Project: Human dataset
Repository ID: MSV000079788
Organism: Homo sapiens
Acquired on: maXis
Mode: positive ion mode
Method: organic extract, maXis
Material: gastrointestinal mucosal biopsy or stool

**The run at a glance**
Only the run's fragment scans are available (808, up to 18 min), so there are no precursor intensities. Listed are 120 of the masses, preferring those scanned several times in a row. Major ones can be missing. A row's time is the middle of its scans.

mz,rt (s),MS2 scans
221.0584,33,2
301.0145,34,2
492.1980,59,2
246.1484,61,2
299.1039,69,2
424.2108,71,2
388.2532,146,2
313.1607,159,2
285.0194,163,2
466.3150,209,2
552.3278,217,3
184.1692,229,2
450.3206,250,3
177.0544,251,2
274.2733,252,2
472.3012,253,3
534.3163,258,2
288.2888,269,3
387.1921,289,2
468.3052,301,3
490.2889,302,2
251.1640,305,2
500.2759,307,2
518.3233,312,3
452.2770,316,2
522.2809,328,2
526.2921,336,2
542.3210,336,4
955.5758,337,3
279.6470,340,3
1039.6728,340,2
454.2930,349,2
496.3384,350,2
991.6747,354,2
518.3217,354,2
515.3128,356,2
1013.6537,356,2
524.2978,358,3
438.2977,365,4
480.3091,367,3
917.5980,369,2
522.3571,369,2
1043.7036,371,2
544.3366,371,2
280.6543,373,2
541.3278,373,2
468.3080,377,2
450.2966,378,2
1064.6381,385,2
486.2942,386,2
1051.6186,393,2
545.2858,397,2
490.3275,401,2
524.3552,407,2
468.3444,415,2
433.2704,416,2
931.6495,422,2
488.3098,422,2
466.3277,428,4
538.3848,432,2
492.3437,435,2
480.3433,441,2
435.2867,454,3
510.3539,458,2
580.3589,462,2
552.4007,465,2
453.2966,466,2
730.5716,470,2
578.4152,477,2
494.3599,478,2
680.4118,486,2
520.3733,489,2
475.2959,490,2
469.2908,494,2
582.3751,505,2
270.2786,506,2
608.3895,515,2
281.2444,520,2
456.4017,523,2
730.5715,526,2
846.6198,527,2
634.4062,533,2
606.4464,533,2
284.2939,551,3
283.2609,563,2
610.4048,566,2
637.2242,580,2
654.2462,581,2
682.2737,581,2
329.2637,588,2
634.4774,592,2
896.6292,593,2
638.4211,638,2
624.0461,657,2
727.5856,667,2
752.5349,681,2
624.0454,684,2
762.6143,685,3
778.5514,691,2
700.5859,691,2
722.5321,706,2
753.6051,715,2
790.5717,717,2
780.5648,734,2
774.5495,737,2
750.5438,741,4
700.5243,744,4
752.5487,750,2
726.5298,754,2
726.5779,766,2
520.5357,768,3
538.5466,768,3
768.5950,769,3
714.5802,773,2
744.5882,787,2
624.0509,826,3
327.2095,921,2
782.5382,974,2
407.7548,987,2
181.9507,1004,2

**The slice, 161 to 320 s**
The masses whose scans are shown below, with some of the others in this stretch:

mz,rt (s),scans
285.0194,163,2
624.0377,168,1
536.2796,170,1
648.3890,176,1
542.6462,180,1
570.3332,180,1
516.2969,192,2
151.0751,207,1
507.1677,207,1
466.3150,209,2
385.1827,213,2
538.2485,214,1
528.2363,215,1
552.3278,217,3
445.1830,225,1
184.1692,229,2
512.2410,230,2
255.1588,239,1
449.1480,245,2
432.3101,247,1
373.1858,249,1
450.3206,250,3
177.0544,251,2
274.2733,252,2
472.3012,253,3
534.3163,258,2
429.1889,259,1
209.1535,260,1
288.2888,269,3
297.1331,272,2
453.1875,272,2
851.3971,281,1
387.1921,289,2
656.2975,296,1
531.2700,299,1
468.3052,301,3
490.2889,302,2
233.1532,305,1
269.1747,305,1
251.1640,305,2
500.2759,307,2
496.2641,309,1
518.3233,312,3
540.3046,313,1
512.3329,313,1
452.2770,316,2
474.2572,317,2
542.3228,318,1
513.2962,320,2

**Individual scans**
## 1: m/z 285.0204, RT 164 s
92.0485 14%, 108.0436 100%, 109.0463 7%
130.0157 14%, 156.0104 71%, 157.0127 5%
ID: [M+H]+ of C10H9ClN4O2S: Sulfachloropyridazine, Nc1ccc(S(=O)(=O)Nc2ccc(Cl)nn2)cc1, or an isomer much like it. Estimated probability 0.94. Class: Benzene and substituted derivatives.
Peak assignments:
  92.0485 C6H6N+
  108.0436 C6H6NO+
  130.0157 C4H5ClN3+
  156.0104 C6H6NO2S+
Possible structures for C10H9ClN4O2S [M+H]+ (probability):
  Sulfachloropyridazine, Nc1ccc(S(=O)(=O)Nc2ccc(Cl)nn2)cc1: 0.45
  Sulfaclozine, Nc1ccc(S(=O)(=O)Nc2cncc(Cl)n2)cc1: 0.04
  something else: 0.51

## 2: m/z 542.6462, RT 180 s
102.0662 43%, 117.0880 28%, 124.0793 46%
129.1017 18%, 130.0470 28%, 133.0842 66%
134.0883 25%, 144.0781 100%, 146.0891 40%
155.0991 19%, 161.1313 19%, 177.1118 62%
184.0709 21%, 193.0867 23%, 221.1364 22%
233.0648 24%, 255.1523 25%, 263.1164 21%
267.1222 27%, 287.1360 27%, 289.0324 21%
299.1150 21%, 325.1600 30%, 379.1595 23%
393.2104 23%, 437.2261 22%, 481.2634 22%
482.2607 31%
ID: By mass alone: 161.1313 C12H17+.

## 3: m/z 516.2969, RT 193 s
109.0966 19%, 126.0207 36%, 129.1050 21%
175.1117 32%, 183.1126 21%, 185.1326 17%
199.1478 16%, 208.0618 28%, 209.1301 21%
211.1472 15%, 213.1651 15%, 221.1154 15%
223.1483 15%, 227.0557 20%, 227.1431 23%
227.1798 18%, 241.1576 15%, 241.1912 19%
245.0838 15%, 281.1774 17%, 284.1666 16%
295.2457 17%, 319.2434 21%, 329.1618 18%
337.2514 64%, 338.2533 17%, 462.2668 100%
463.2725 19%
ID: [M+H]+ of C26H45NO7S: Taurocholic acid, CC(CCC(=O)NCCS(=O)(=O)O)C1CCC2C3C(O)CC4CC(O)CCC4(C)C3CC(O)C12C, or an isomer much like it. Estimated probability 0.93. Class: Steroids and steroid derivatives.
Peak assignments:
  126.0207 C2H8NO3S+
  175.1117 C12H15O+
  185.1326 C14H17+
  199.1478 C15H19+
  208.0618 C7H14NO4S+
  209.1301 C16H17+
  211.1472 C16H19+
  213.1651 C13H25S+
  221.1154 C13H17O3+
  223.1483 C17H19+
  227.1431 C16H19O+
  227.1798 C17H23+
  241.1576 C17H21O+
  245.0838 C11H17O4S+
  281.1774 C13H29O4S+
  284.1666 C15H26NO2S+
  295.2457 C19H35S+
  319.2434 C21H35S+
  329.1618 C13H29O7S+
  337.2514 C24H33O+
  462.2668 C26H40NO4S+ (3 H2O lost)
Possible structures for C26H45NO7S [M+H]+ (probability):
  Taurocholic acid, CC(CCC(=O)NCCS(=O)(=O)O)C1CCC2C3C(O)CC4CC(O)CCC4(C)C3CC(O)C12C: 0.20
  CC(CCC(=O)NCCS(=O)(=O)O)C1CCC2C3(O)CCC4CC(O)CCC4(C)C3CC(O)C12C: 0.09
  taurohyocholic acid, CC(CCC(=O)NCCS(=O)(=O)O)C1CCC2C3C(O)C(O)C4CC(O)CCC4(C)C3CCC12C: 0.04
  something else: 0.67

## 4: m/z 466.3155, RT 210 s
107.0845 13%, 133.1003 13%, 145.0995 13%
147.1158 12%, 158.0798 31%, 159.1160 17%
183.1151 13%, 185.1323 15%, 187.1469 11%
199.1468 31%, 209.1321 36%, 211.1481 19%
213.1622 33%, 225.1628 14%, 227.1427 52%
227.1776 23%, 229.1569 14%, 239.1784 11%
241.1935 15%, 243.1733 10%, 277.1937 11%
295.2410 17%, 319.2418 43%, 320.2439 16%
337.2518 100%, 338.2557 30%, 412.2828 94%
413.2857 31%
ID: [M+H]+, C26H43NO6, CC(CCC(=O)NCC(=O)O)C1CCC2C3C(O)CC4CC(O)CCC4(C)C3CC(O)C12C, glycocholic acid [level 2]. Class: Lipids and lipid-like molecules / Steroids and steroid derivatives.
Peak assignments:
  107.0845 C8H11+
  133.1003 C10H13+
  145.0995 C11H13+
  147.1158 C11H15+
  158.0798 C7H12NO3+ (*C(C)CCC(=O)NCC(=O)O)
  159.1160 C12H15+
  183.1151 C14H15+
  185.1323 C14H17+
  187.1469 C14H19+
  199.1468 C15H19+
  209.1321 C16H17+
  211.1481 C16H19+
  213.1622 C16H21+
  225.1628 C17H21+
  227.1427 C16H19O+
  227.1776 C17H23+
  229.1569 C16H21O+
  239.1784 C18H23+
  241.1935 C18H25+
  319.2418 C24H31+
  337.2518 C24H33O+
  412.2828 C26H38NO3+ (3 H2O lost)

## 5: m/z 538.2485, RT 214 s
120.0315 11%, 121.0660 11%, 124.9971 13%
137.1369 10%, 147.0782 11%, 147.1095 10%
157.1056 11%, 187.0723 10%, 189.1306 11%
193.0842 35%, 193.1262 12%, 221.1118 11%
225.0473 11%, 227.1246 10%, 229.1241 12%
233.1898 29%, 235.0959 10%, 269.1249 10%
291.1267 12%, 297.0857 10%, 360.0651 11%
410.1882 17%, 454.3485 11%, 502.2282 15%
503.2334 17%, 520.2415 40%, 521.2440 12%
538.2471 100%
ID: Tentative formulas, best first: C30H34F2N3O4+, score 0.88; C27H35F3N3O5+, score 0.11. Top candidate: [M+H]+ of C30H33F2N3O4. Assuming C30H34F2N3O4+: peaks explained: 520.2415 C30H32F2N3O3+, 503.2334 C30H32FN2O4+, 502.2282 C30H30F2N3O2+, 297.0857 C16H13N2O4+, 235.0959 C13H15O4+, 227.1246 C13H17F2O+, 225.0473 C10H7F2N2O2+, 221.1118 C14H15F2+, 193.0842 C11H13O3+, 124.9971 C4HN2O3+, 121.0660 C5H10FO2+. Mass differences fit 2 H2O to 502.2282.

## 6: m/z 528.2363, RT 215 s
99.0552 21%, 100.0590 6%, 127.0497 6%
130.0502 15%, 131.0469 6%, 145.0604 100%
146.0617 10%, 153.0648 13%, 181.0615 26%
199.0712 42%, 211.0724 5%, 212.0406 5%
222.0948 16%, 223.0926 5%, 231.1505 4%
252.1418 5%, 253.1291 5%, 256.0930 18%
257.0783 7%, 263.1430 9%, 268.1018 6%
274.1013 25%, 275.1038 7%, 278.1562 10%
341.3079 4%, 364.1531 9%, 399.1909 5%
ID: Ion C24H38N3O8S+, likely [M+H]+ of C24H37N3O8S; structure open. Estimated probability 0.92. Class: Carboxylic acids and derivatives.
Peak assignments:
  99.0552 C4H7N2O+
  127.0497 C5H7N2O2+
  130.0502 C5H8NO3+
  145.0604 C5H9N2O3+
  153.0648 C7H9N2O2+
  199.0712 C8H11N2O4+
  211.0724 C6H15N2O4S+
  212.0406 C5H10NO8+
  223.0926 C7H15N2O6+
  231.1505 C11H23N2OS+
  268.1018 C9H18NO8+
  278.1562 C16H24NOS+
Possible structures for C24H37N3O8S [M+H]+ (probability):
  CC(C)(C)c1cc(S(=O)CC(NC(=O)CCC(N)C(=O)O)C(=O)NCC(=O)O)cc(C(C)(C)C)c1O (in silico): 0.21
  something else: 0.79

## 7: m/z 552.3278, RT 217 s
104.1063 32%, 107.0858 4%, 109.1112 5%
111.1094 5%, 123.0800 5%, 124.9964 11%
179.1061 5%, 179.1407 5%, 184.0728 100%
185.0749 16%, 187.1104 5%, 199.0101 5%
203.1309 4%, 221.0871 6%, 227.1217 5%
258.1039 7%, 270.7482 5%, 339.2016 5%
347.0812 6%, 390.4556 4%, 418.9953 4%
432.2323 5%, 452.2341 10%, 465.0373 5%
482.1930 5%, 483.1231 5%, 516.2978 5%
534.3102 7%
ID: The ion is C26H51NO9P+. Estimated probability 0.99.
Peak assignments:
  104.1063 C5H14NO+
  107.0858 C8H11+
  123.0800 C8H11O+
  179.1061 C11H15O2+
  179.1407 C12H19O+
  187.1104 C13H15O+
  432.2323 C17H39NO9P+

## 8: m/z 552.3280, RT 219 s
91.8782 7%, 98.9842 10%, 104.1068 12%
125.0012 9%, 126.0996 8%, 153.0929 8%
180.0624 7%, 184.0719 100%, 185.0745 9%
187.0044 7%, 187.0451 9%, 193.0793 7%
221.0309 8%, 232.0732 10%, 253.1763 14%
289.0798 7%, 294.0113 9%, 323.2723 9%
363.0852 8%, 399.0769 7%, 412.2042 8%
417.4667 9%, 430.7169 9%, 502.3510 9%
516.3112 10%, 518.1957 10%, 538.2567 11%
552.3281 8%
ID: The ion is C26H51NO9P+. Estimated probability 0.96.
Peak assignments:
  98.9842 H4O4P+
  104.1068 C5H14NO+
  289.0798 C12H18O6P+
  323.2723 C24H35+
  412.2042 C17H35NO8P+
  552.3281 precursor

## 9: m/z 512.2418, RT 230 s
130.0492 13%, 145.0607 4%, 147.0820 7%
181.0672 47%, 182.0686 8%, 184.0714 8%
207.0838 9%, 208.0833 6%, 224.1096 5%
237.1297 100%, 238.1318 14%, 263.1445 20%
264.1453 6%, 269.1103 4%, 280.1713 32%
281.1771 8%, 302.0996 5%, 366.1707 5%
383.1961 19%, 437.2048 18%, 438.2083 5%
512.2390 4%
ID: Ion C24H38N3O7S+, likely [M+H]+ of C24H37N3O7S; structure open. Estimated probability 0.95. Class: Carboxylic acids and derivatives.
Peak assignments:
  130.0492 C5H8NO3+
  145.0607 C5H9N2O3+
  181.0672 C10H13OS+
  224.1096 C12H18NOS+
  237.1297 C14H21OS+
  263.1445 C16H23OS+
  280.1713 C16H26NOS+
  437.2048 C22H33N2O5S+ (C2H5NO2 lost)
  512.2390 precursor
Possible structures for C24H37N3O7S [M+H]+ (probability):
  CC(C)(C)c1cc(SCC(NC(=O)CCC(N)C(=O)O)C(=O)NCC(=O)O)cc(C(C)(C)C)c1O (in silico): 0.23
  something else: 0.77

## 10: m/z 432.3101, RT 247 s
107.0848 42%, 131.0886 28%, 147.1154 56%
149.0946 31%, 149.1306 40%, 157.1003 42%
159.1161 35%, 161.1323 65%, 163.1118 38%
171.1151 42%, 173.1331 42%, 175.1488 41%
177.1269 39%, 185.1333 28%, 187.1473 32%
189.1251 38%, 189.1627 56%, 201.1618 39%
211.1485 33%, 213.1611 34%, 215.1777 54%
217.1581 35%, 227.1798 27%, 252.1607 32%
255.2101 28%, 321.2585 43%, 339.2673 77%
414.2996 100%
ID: The ion is C26H42NO4+. Estimated probability 0.99. Class: Steroids and steroid derivatives.
Peak assignments:
  107.0848 C8H11+
  147.1154 C11H15+
  149.0946 C10H13O+
  149.1306 C11H17+
  157.1003 C12H13+
  159.1161 C12H15+
  161.1323 C12H17+
  163.1118 C11H15O+
  171.1151 C13H15+
  177.1269 C12H17O+
  187.1473 C14H19+
  189.1251 C13H17O+
  189.1627 C14H21+
  201.1618 C15H21+
  211.1485 C16H19+
  213.1611 C16H21+
  215.1777 C16H23+
  217.1581 C15H21O+
  227.1798 C17H23+
  255.2101 C19H27+
  321.2585 C24H33+
  339.2673 C24H35O+ (C2H7NO3 lost)
  414.2996 C26H40NO3+ (H2O lost)

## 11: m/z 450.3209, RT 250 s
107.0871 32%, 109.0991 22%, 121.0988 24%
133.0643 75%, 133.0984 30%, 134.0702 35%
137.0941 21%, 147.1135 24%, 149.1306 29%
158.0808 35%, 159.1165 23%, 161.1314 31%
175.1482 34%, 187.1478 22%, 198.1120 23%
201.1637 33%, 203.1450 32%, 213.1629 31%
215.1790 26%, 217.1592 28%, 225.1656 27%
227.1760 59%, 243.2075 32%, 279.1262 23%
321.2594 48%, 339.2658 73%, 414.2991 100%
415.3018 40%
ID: [M+H]+ of C26H43NO5: Glycoursodeoxycholic acid, CC(CCC(=O)NCC(=O)O)C1CCC2C3C(O)CC4CC(O)CCC4(C)C3CCC12C, or an isomer much like it. Estimated probability 0.93. Class: Steroids and steroid derivatives.
Peak assignments:
  133.0643 C9H9O+
  137.0941 C9H13O+
  149.1306 C11H17+
  158.0808 C7H12NO3+
  159.1165 C12H15+
  161.1314 C12H17+
  175.1482 C13H19+
  187.1478 C14H19+
  198.1120 C10H16NO3+
  201.1637 C15H21+
  213.1629 C16H21+
  215.1790 C16H23+
  217.1592 C15H21O+
  339.2658 C24H35O+
  414.2991 C26H40NO3+ (2 H2O lost)

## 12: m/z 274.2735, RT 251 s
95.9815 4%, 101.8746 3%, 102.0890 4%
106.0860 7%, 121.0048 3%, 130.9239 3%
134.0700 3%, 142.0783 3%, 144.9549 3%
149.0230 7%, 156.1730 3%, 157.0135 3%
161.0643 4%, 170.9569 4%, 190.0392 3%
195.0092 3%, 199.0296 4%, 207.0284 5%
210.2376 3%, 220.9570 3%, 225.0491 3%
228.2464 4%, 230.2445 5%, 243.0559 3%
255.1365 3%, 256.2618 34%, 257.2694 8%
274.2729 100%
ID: The ion is C16H36NO2+. Estimated probability 0.97.
Peak assignments:
  106.0860 C4H12NO2+
  156.1730 C10H22N+
  256.2618 C16H34NO+ (H2O lost)
  274.2729 precursor
Possible structures for C16H32O2 [M+NH4]+ (probability):
  Palmitic acid, CCCCCCCCCCCCCCCC(=O)O: 0.28
  Methyl pentadecanoate, CCCCCCCCCCCCCCC(=O)OC: 0.03
  something else: 0.69

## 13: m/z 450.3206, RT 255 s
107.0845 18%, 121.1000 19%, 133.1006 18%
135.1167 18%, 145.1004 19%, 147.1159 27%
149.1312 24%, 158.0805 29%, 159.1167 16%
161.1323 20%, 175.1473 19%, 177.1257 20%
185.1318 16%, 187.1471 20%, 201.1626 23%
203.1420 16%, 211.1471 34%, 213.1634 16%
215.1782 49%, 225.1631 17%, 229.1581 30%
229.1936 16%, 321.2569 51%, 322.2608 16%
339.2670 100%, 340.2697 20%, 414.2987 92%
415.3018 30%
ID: [M+H]+ of C26H43NO5: Glycoursodeoxycholic acid, CC(CCC(=O)NCC(=O)O)C1CCC2C3C(O)CC4CC(O)CCC4(C)C3CCC12C, or an isomer much like it. Estimated probability 0.98. Class: Steroids and steroid derivatives.
Peak assignments:
  107.0845 C8H11+
  121.1000 C9H13+
  133.1006 C10H13+
  135.1167 C10H15+
  145.1004 C11H13+
  147.1159 C11H15+
  149.1312 C11H17+
  158.0805 C7H12NO3+
  159.1167 C12H15+
  161.1323 C12H17+
  175.1473 C13H19+
  177.1257 C12H17O+
  185.1318 C14H17+
  187.1471 C14H19+
  201.1626 C15H21+
  203.1420 C14H19O+
  211.1471 C16H19+
  213.1634 C16H21+
  215.1782 C16H23+
  225.1631 C17H21+
  229.1581 C16H21O+
  229.1936 C17H25+
  321.2569 C24H33+
  339.2670 C24H35O+
  414.2987 C26H40NO3+ (2 H2O lost)
Possible structures for C26H43NO5 [M+H]+ (probability):
  Glycoursodeoxycholic acid, CC(CCC(=O)NCC(=O)O)C1CCC2C3C(O)CC4CC(O)CCC4(C)C3CCC12C: 0.41
  glycodeoxycholic acid, CC(CCC(=O)NCC(=O)O)C1CCC2C3CCC4CC(O)CCC4(C)C3CC(O)C12C: 0.03
  something else: 0.56

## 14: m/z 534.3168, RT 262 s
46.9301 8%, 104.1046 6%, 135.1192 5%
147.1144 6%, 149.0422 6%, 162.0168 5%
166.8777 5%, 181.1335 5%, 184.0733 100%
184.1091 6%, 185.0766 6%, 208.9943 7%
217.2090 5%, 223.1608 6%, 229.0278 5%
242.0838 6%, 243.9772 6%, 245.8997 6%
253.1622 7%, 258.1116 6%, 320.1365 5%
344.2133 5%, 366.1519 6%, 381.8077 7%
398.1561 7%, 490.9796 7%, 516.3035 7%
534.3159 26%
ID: The ion is C26H49NO8P+. Estimated probability 0.91. Class: Glycerophospholipids.
Peak assignments:
  184.1091 C6H19NO3P+
  258.1116 C15H16NO3+
  516.3035 C26H47NO7P+ (H2O lost)
  534.3159 precursor

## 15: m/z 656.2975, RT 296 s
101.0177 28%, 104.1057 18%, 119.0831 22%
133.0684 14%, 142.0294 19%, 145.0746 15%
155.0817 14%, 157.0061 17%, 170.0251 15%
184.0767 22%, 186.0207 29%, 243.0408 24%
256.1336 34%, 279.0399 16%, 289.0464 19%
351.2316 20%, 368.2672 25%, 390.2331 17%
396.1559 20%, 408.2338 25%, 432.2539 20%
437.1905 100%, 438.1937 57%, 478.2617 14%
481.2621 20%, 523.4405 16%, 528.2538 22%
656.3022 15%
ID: By mass alone: 104.1057 C5H14NO+.

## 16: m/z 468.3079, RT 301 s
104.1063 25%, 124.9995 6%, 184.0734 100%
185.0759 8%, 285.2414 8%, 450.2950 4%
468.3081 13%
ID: Level 3: LPC 14:0 | C22H46NO7P | [M+H]+.
Peak assignments:
  104.1063 C5H14NO+
  124.9995 C2H6O4P+
  285.2414 C17H33O3+
  450.2950 C22H45NO6P+ (H2O lost)
  468.3081 precursor

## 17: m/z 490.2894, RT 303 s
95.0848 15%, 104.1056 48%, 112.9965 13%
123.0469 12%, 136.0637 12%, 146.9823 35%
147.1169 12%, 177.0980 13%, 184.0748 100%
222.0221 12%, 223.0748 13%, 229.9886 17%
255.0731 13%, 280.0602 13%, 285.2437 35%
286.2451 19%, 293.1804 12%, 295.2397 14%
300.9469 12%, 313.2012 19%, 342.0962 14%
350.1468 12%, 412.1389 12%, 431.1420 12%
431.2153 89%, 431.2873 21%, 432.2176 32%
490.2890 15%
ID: Appears at about the same time as scan 16, and the two masses fit one molecule, C22H46NO7P, as [M+H]+ there and [M+Na]+ here. The ion is then C22H46NNaO7P+.
Peak assignments:
  95.0848 C7H11+
  104.1056 C5H14NO+
  147.1169 C11H15+
  431.2153 C19H37NaO7P+ (C3H9N lost)
  431.2873 C21H45NaO5P+ (CHNO2 lost)
  490.2890 precursor

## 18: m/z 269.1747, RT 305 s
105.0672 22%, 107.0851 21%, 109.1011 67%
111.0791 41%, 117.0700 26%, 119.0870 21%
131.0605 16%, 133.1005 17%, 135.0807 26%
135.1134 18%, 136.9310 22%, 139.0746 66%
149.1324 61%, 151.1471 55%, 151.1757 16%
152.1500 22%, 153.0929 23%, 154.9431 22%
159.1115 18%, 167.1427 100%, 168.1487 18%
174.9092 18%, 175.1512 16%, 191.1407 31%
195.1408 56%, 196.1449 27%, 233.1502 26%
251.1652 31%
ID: The ion is C15H25O4+. Estimated probability 0.99.
Peak assignments:
  107.0851 C8H11+
  109.1011 C8H13+
  111.0791 C7H11O+
  117.0700 C9H9+
  133.1005 C10H13+
  135.0807 C9H11O+
  139.0746 C8H11O2+
  149.1324 C11H17+
  151.1471 C11H19+
  167.1427 C11H19O+
  191.1407 C13H19O+ (C2H6O3 lost)

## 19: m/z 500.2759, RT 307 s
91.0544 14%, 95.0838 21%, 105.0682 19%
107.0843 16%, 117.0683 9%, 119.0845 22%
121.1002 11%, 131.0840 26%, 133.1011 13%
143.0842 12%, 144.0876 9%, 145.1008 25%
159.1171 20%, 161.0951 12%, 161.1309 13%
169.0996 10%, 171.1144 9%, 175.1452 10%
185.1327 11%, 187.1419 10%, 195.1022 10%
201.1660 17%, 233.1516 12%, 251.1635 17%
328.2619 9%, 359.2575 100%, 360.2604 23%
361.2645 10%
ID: Fragments are those of a lysophosphatidylethanolamine. Mass fits LPE 20:5, C25H42NO7P, as [M+H]+.
Peak assignments:
  91.0544 C7H7+
  105.0682 C8H9+
  107.0843 C8H11+
  117.0683 C9H9+
  119.0845 C9H11+
  121.1002 C9H13+
  131.0840 C10H11+
  133.1011 C10H13+
  143.0842 C11H11+
  145.1008 C11H13+
  159.1171 C12H15+
  161.0951 C11H13O+
  161.1309 C12H17+
  169.0996 C13H13+
  185.1327 C14H17+
  195.1022 C11H15O3+
  233.1516 C15H21O2+
  251.1635 C15H23O3+
  328.2619 C22H34NO+
  359.2575 C23H35O3+

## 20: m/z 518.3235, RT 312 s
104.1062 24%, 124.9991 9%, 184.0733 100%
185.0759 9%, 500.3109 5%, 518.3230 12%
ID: Fragments are those of a lysophosphatidylcholine. Mass fits LPC 18:3, C26H48NO7P, as [M+H]+. Double-bond position and branching are not determined.
Peak assignments:
  104.1062 C5H14NO+
  124.9991 C2H6O4P+
  500.3109 C26H47NO6P+ (H2O lost)
  518.3230 precursor

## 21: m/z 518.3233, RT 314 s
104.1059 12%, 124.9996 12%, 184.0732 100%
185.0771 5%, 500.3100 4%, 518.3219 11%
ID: lysophosphatidylcholine; LPC 18:3; C26H48NO7P; [M+H]+.
Peak assignments:
  104.1059 C5H14NO+
  124.9996 C2H6O4P+
  500.3100 C26H47NO6P+ (H2O lost)
  518.3219 precursor

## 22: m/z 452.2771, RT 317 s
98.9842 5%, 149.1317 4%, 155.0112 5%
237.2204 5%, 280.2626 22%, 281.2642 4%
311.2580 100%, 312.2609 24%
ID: [M+H]+ of LPE 16:1, C21H42NO7P (rule-based lipid annotation). The chain is known only by its carbons and double bonds.
Peak assignments:
  98.9842 H4O4P+
  149.1317 C11H17+
  237.2204 C16H29O+
  280.2626 C18H34NO+
  311.2580 C19H35O3+

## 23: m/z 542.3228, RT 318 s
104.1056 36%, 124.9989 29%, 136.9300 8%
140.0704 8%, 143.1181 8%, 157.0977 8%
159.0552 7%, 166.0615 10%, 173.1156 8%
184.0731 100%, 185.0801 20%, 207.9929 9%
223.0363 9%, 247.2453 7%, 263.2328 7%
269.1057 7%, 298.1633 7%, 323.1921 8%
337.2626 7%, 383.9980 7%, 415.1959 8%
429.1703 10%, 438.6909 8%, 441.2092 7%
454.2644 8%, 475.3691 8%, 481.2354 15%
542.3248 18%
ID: LPC 20:5, C28H48NO7P, [M+H]+; lysophosphatidylcholine by its class-specific fragments.
Peak assignments:
  104.1056 C5H14NO+
  124.9989 C2H6O4P+
  140.0704 C7H10NO2+
  166.0615 C5H13NO3P+
  173.1156 C9H17O3+
  185.0801 C9H13O4+
  542.3248 precursor

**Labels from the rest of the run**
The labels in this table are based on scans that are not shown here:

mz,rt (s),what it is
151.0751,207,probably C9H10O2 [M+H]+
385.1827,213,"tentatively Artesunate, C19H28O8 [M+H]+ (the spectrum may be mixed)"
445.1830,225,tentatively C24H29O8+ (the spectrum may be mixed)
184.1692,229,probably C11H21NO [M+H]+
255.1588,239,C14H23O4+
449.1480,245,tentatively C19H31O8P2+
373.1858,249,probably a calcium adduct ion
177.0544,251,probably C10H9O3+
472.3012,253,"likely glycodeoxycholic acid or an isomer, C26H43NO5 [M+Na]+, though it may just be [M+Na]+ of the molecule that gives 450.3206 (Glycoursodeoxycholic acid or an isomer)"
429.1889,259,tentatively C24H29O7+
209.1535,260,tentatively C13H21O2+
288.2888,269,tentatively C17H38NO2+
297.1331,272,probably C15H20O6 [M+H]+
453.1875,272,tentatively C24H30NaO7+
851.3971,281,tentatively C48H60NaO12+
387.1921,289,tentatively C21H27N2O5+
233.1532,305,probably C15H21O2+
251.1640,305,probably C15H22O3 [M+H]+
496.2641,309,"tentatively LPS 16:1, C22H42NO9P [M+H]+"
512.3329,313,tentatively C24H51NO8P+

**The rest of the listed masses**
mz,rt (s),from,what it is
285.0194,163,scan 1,"Sulfachloropyridazine or an isomer, C10H9ClN4O2S [M+H]+, often an added standard"
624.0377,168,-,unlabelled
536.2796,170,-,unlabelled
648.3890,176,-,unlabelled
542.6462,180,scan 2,unlabelled
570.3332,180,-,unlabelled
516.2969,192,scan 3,"Taurocholic acid or an isomer, C26H45NO7S [M+H]+"
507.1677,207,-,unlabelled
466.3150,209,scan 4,"putatively glycocholic acid, C26H43NO6 [M+H]+"
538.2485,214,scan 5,unlabelled
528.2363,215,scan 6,probably C24H37N3O8S [M+H]+
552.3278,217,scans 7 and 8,C26H51NO9P+
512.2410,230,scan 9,probably C24H37N3O7S [M+H]+
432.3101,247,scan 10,C26H42NO4+
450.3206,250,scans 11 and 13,"Glycoursodeoxycholic acid or an isomer, C26H43NO5 [M+H]+"
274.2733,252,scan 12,C16H36NO2+
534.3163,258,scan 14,C26H49NO8P+
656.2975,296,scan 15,unlabelled
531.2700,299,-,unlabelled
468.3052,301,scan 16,"LPC 14:0, C22H46NO7P [M+H]+"
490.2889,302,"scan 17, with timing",probably [M+Na]+ of the molecule that gives 468.3052 (LPC 14:0)
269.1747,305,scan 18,C15H25O4+
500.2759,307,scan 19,"LPE 20:5, C25H42NO7P [M+H]+"
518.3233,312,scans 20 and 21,"LPC 18:3, C26H48NO7P [M+H]+"
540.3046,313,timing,probably [M+Na]+ of the molecule that gives 518.3233 (LPC 18:3)
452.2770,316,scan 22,"LPE 16:1, C21H42NO7P [M+H]+"
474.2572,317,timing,probably [M+Na]+ of the molecule that gives 452.2770 (LPE 16:1)
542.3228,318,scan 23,"LPC 20:5, C28H48NO7P [M+H]+"
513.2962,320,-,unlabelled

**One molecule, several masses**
- At 301 s, 2 masses probably come from one molecule, LPC 14:0 (C22H46NO7P): 468.3052 [M+H]+ and 490.2889 [M+Na]+.
- At 312 s, 2 masses probably come from one molecule, LPC 18:3 (C26H48NO7P): 518.3233 [M+H]+ and 540.3046 [M+Na]+.
- At 316 s, 2 masses probably come from one molecule, LPE 16:1 (C21H42NO7P): 452.2770 [M+H]+ and 474.2572 [M+Na]+.